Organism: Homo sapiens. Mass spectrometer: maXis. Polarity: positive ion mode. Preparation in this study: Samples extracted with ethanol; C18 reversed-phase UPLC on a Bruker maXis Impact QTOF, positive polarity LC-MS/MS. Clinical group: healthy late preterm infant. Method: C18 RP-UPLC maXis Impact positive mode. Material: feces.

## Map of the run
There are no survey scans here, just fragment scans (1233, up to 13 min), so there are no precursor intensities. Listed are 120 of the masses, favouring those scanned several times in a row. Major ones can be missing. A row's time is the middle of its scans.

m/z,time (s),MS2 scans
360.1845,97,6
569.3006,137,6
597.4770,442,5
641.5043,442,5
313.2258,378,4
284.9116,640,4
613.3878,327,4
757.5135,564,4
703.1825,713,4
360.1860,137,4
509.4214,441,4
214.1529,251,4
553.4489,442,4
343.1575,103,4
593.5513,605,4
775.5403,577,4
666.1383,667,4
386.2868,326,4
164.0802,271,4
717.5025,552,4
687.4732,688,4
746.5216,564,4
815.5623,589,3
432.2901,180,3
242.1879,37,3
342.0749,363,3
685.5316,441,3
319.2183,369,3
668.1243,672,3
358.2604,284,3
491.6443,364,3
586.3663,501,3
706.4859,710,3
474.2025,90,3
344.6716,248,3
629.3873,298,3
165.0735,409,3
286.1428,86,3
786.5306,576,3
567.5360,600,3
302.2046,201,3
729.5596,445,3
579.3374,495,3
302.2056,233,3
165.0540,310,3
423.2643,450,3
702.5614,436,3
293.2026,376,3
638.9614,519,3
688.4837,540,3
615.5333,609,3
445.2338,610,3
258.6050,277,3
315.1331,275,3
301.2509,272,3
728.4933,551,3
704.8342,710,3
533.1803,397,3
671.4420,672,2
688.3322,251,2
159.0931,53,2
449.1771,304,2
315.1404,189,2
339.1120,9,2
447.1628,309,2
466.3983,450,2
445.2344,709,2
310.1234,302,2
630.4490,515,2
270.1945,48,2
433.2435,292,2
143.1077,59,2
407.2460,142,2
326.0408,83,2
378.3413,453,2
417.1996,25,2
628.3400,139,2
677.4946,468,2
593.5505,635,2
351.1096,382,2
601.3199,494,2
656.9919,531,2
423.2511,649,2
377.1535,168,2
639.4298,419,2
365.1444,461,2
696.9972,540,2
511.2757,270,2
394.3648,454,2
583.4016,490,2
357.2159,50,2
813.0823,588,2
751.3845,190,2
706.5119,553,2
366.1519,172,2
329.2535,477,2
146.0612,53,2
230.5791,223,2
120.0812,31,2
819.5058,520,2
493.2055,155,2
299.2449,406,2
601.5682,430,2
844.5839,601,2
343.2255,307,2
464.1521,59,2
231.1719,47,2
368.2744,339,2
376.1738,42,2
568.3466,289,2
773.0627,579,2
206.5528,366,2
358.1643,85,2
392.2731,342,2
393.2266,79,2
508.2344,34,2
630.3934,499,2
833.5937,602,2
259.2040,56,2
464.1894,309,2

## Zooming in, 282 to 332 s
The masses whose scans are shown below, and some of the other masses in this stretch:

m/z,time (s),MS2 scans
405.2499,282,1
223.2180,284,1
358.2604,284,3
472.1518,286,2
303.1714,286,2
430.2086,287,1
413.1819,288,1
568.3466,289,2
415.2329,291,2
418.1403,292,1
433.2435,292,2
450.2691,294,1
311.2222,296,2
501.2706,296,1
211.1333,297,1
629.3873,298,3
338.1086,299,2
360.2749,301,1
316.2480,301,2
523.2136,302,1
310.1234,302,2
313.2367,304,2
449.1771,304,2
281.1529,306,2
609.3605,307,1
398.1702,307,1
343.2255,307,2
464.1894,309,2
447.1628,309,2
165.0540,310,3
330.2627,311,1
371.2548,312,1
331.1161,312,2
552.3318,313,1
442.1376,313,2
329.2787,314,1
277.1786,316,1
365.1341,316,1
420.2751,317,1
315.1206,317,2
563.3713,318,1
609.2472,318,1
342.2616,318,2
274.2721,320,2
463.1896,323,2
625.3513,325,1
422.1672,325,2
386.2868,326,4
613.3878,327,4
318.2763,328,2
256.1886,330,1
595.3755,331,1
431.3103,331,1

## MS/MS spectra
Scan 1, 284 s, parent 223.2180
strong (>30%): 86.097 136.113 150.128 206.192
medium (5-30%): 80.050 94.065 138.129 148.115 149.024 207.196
Precursor loses NH3 to 206.192. C14H27N2+; most likely C14H26N2 as [M+H]+. No structure assigned. Confidence 0.83.

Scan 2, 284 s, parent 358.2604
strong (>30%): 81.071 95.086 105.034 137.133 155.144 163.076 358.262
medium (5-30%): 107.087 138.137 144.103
C19H36NO5+; most likely C19H35NO5 as [M+H]+. No structure assigned. Confidence 0.74.

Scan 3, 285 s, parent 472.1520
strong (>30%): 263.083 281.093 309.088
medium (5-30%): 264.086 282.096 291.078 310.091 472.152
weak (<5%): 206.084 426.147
C26H22N3O6+; most likely C26H21N3O6 as [M+H]+. No structure assigned. Confidence 0.91.
Ranked candidates for C26H21N3O6 [M+H]+: O=C(NC(Cc1ccc(O)cc1)C(=O)O)c1cc2c([nH]c3ccccc32)c(-c2ccc(CO)o2)n1 (in silico): 0.21; not listed: 0.79

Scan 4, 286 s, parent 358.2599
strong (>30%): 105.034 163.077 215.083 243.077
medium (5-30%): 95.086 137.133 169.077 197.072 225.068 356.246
The ion is C19H36NO5+. A better scan would help confirm this.

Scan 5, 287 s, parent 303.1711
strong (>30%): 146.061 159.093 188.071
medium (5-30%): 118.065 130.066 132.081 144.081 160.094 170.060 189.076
C17H23N2O3+; most likely C17H22N2O3 as [M+H]+. No structure assigned. Confidence 0.96. Class: Carboxylic acids and derivatives.
Ranked candidates for C17H22N2O3 [M+H]+: 2-(hexanoylamino)-3-(1H-indol-3-yl)propanoic acid, CCCCCC(=O)NC(Cc1c[nH]c2ccccc12)C(=O)O (in silico): 0.09; 3-(1H-indol-3-yl)-2-(3-methylpentanoylamino)propanoic acid, CCC(C)CC(=O)NC(Cc1c[nH]c2ccccc12)C(=O)O: 0.08; CC(C)C(C)C(=O)NC(Cc1c[nH]c2ccccc12)C(=O)O: 0.07; not listed: 0.76

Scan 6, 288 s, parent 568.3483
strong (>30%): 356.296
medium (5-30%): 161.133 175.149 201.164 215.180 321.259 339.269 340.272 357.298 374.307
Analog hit: 23-carboxy-7-hydroxy-24-norcholan-3-yl b-D-glucopyranosiduronic acid | CC(CCC(=O)O)C1CCC2C3C(O)CC4CC(OC5OC(C(=O)O)C(O)C(O)C5O)CCC4(C)C3CCC12C | [M+H]+ | delta -0.9840 | +HN -O. So [M+H]+ of C30H49NO9. Probably O replaced by NH (such as acid to amide); the site is not known. The link is tentative.

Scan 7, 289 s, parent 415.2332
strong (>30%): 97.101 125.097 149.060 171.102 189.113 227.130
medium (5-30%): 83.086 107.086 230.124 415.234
The ion is C21H35O8+. A better scan would help confirm this. Confidence 0.92.

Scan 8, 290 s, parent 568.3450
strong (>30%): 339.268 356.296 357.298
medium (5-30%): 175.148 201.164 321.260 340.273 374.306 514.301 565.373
C30H50NO9+; most likely C30H49NO9 as [M+H]+. No structure assigned. Confidence 0.84.
Ranked candidates for C30H49NO9 [M+H]+: CC(CCC(N)=O)C1CCC2C3C(O)CC4CC(OC5OC(C(=O)O)C(O)C(O)C5O)CCC4(C)C3CCC12C (in silico): 0.17; not listed: 0.83

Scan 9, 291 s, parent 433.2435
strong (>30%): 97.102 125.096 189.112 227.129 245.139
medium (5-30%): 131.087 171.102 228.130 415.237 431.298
Precursor loses H2O to 415.237. Best ion formula, uncertain: C21H37O9+.

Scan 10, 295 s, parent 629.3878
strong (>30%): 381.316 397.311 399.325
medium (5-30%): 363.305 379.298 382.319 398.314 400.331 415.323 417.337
C33H57O11+; most likely C33H56O11 as [M+H]+. No structure assigned. Some main peaks are unassigned, so the spectrum may be mixed.

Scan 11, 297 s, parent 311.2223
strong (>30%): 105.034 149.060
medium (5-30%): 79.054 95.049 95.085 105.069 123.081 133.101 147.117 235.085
The ion is C18H31O4+. Confidence 0.99.

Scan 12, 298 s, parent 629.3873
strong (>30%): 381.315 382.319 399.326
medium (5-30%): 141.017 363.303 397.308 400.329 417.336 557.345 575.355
C33H57O11+; most likely C33H56O11 as [M+H]+. No structure assigned. Some main peaks are unassigned, so the spectrum may be mixed.

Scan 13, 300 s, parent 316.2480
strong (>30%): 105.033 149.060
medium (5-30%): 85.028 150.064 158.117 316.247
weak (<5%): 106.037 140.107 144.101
Best ion formula, uncertain: C17H34NO4+. Confidence 0.69.

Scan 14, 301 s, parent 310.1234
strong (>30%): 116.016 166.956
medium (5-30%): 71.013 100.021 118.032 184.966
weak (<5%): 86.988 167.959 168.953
Best ion formula, uncertain: C12H25NO4PS+. Confidence 0.67.
Ranked candidates for C12H24NO4PS [M+H]+: CCCCOP(=O)(OCCCC)SC=CC(=O)NC (in silico): 0.13; not listed: 0.87

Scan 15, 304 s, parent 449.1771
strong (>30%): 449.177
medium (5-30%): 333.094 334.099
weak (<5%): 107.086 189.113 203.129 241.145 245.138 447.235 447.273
Best ion formula, uncertain: C21H30NaO9+. A better scan would help confirm this. Confidence 0.84.

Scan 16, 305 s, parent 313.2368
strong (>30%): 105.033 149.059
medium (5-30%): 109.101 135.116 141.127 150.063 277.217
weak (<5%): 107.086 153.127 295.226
The ion is C18H33O4+. A better scan would help confirm this. Confidence 0.96.

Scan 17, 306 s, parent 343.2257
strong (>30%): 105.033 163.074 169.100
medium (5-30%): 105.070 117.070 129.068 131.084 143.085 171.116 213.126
The ion is C22H31O3+. Confidence 0.99.

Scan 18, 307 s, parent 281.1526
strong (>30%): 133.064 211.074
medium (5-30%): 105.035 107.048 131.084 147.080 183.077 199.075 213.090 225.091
C19H21O2+; most likely C19H20O2 as [M+H]+. No structure assigned. Confidence 0.90.
Ranked candidates: Oc1ccc2cc1Oc1ccc(cc1)CCCC=CCC2 as [M+H]+: 0.45; Acerogenin B, Oc1ccc2cc1Oc1ccc(cc1)CCCCC(O)CC2 as [M+H-H2O]+: 0.03; not listed: 0.52

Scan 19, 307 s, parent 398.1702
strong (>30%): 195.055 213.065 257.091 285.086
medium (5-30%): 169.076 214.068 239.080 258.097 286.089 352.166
Precursor loses CH2O2 to 352.166.

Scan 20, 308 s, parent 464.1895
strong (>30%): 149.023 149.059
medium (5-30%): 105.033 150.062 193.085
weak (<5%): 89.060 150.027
C23H30NO9+; most likely C23H26O9 as [M+NH4]+. No structure assigned. Confidence 0.99. Class: Benzene and substituted derivatives.
Ranked candidates for C23H26O9 [M+NH4]+: O=C(OCCOCCOC(=O)c1ccccc1C(=O)OCCOCCO)c1ccccc1 (in silico): 0.23; not listed: 0.77

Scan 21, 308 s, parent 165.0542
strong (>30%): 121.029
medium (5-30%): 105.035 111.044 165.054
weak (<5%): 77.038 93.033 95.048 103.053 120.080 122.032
The ion is C9H9O3+. Confidence 0.99.

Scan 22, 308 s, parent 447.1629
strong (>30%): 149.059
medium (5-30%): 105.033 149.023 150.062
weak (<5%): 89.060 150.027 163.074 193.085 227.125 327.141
Appears at about the same time as scan 20, and the two masses fit one molecule, C23H26O9, as [M+NH4]+ there and [M+H]+ here. The ion is then C23H27O9+.
Ranked candidates for C23H26O9 [M+H]+: O=C(OCCOCCOCCOCCOC(=O)c1ccccc1C(=O)O)c1ccccc1 (in silico): 0.13; O=C(OCCOCCOC(=O)c1ccccc1C(=O)OCCOCCO)c1ccccc1 (in silico): 0.06; not listed: 0.81

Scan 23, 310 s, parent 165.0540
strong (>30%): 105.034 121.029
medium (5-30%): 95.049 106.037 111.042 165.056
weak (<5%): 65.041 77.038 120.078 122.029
The ion is C9H9O3+. Confidence 0.99.

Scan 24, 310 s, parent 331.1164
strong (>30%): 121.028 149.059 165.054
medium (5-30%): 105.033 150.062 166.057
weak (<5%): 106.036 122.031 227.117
C18H19O6+; most likely C18H18O6 as [M+H]+. No structure assigned. Confidence 1.00. Class: Benzene and substituted derivatives.
Ranked candidates for C18H18O6 [M+H]+: O=C(OCCOCCOC(=O)c1ccc(O)cc1)c1ccccc1 (in silico): 0.17; O=C(OCCOCCOC(=O)c1ccccc1O)c1ccccc1 (in silico): 0.06; not listed: 0.77

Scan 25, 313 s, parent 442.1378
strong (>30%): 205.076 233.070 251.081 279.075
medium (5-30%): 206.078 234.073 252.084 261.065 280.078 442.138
Candidate ion formulas, none certain: C19H24NO11+ 0.20.

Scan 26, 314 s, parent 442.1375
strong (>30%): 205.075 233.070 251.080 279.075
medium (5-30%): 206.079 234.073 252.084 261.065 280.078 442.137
Candidate ion formulas, none certain: C19H24NO11+ 0.23.

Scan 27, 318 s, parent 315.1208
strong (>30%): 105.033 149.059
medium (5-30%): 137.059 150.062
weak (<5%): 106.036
Likely Diethylene glycol dibenzoate, O=C(OCCOCCOC(=O)c1ccccc1)c1ccccc1 (C18H18O5, [M+H]+). A better scan would help confirm this. Confidence 0.78.
Ranked candidates for C18H18O5 [M+H]+: Diethylene glycol dibenzoate, O=C(OCCOCCOC(=O)c1ccccc1)c1ccccc1: 0.78; not listed: 0.22

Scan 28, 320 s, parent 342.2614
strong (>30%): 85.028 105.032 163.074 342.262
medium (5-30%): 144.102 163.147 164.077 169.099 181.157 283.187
Precursor loses C3H9N to 283.187. Best ion formula, uncertain: C19H36NO4+. Confidence 0.82. Class: Fatty Acyls.

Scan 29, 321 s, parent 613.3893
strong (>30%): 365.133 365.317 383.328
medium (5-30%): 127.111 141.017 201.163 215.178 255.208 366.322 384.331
Best ion formula, uncertain: C33H57O10+. Confidence 0.65.

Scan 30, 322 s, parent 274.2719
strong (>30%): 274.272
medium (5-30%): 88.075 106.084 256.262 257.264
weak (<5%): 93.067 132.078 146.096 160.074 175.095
Precursor loses H2O to 256.262. Low-mass fragments fit 88.075 C4H10NO+.

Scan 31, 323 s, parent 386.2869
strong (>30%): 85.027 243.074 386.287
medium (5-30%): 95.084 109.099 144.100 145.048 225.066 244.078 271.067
Unknown.

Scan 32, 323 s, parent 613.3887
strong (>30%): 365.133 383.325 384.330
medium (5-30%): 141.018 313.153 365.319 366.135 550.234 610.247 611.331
Best ion formula, uncertain: C33H57O10+. A better scan would help confirm this. Some main peaks are unassigned, so the spectrum may be mixed.

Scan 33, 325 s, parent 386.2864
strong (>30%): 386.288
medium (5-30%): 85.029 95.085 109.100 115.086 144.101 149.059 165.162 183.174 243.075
Best ion formula, uncertain: C21H40NO5+. A better scan would help confirm this.

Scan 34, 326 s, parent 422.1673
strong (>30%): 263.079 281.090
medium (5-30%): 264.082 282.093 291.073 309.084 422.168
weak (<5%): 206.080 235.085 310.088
C23H24N3O5+; most likely C23H23N3O5 as [M+H]+. No structure assigned. A better scan would help confirm this. Confidence 0.77.
Ranked candidates for C23H23N3O5 [M+H]+: CC(C)CC(NC(=O)c1cc2c([nH]c3ccccc32)c(-c2ccc(CO)o2)n1)C(=O)O (in silico): 0.09; CCC(C)C(NC(=O)c1cc2c([nH]c3ccccc32)c(-c2ccc(CO)o2)n1)C(=O)O (in silico): 0.07; not listed: 0.84

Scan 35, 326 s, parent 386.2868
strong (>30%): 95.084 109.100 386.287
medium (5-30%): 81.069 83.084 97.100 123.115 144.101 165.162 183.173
Low-mass fragments fit 97.100 C7H13+, 83.084 C6H11+.

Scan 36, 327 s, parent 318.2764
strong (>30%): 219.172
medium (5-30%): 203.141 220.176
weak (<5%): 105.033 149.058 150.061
Candidate ion formulas, none certain: C16H36N3O3+ 0.25.

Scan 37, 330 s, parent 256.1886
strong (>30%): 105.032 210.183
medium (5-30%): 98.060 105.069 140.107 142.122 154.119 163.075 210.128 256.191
Precursor loses CH2O2 to 210.183.

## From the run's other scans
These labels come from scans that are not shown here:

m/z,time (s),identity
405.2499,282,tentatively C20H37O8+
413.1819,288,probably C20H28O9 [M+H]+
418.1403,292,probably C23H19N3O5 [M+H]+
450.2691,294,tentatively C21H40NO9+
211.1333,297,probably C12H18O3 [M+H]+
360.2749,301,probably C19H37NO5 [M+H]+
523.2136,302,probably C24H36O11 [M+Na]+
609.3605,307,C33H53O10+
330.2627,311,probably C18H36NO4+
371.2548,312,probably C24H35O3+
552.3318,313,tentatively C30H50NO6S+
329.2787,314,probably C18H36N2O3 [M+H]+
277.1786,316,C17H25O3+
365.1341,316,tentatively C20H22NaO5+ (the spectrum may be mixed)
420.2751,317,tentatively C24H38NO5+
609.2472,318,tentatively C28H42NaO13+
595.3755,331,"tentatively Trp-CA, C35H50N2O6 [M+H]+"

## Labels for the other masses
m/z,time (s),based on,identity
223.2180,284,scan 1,probably C14H26N2 [M+H]+
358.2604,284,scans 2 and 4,probably C19H35NO5 [M+H]+
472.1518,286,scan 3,probably C26H21N3O6 [M+H]+
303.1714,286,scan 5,probably C17H22N2O3 [M+H]+
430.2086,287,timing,probably [M+NH4]+ of the molecule that gives 413.1819 (C20H28O9)
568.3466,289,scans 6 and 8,probably C30H49NO9 [M+H]+
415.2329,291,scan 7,probably C21H35O8+
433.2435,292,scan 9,tentatively C21H37O9+
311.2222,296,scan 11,C18H31O4+
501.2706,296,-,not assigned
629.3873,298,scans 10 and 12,probably C33H56O11 [M+H]+ (the spectrum may be mixed)
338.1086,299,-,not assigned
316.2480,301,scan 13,tentatively C17H34NO4+
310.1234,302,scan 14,tentatively C12H25NO4PS+
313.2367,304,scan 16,probably C18H33O4+
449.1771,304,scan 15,tentatively C21H30NaO9+
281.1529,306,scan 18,probably C19H20O2 [M+H]+
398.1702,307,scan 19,not assigned
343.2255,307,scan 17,C22H31O3+
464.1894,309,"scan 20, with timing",probably [M+NH4]+ of the molecule that gives 447.1628 (C23H26O9)
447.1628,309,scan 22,probably C23H26O9 [M+H]+
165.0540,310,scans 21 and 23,C9H9O3+
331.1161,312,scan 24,probably C18H18O6 [M+H]+
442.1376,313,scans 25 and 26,not assigned
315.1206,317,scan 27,"likely Diethylene glycol dibenzoate, C18H18O5 [M+H]+, usually a lab contaminant"
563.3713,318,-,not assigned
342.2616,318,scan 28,tentatively C19H36NO4+
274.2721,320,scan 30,not assigned
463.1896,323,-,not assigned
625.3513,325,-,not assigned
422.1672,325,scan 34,probably C23H23N3O5 [M+H]+
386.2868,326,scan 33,tentatively C21H40NO5+
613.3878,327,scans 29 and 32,tentatively C33H57O10+
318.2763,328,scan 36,not assigned
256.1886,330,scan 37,not assigned
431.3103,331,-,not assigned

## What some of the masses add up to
- At 288 s, 2 masses probably come from one molecule, C20H28O9: 413.1819 [M+H]+ and 430.2086 [M+NH4]+.
- At 309 s, 2 masses probably come from one molecule, C23H26O9: 447.1628 [M+H]+ and 464.1894 [M+NH4]+.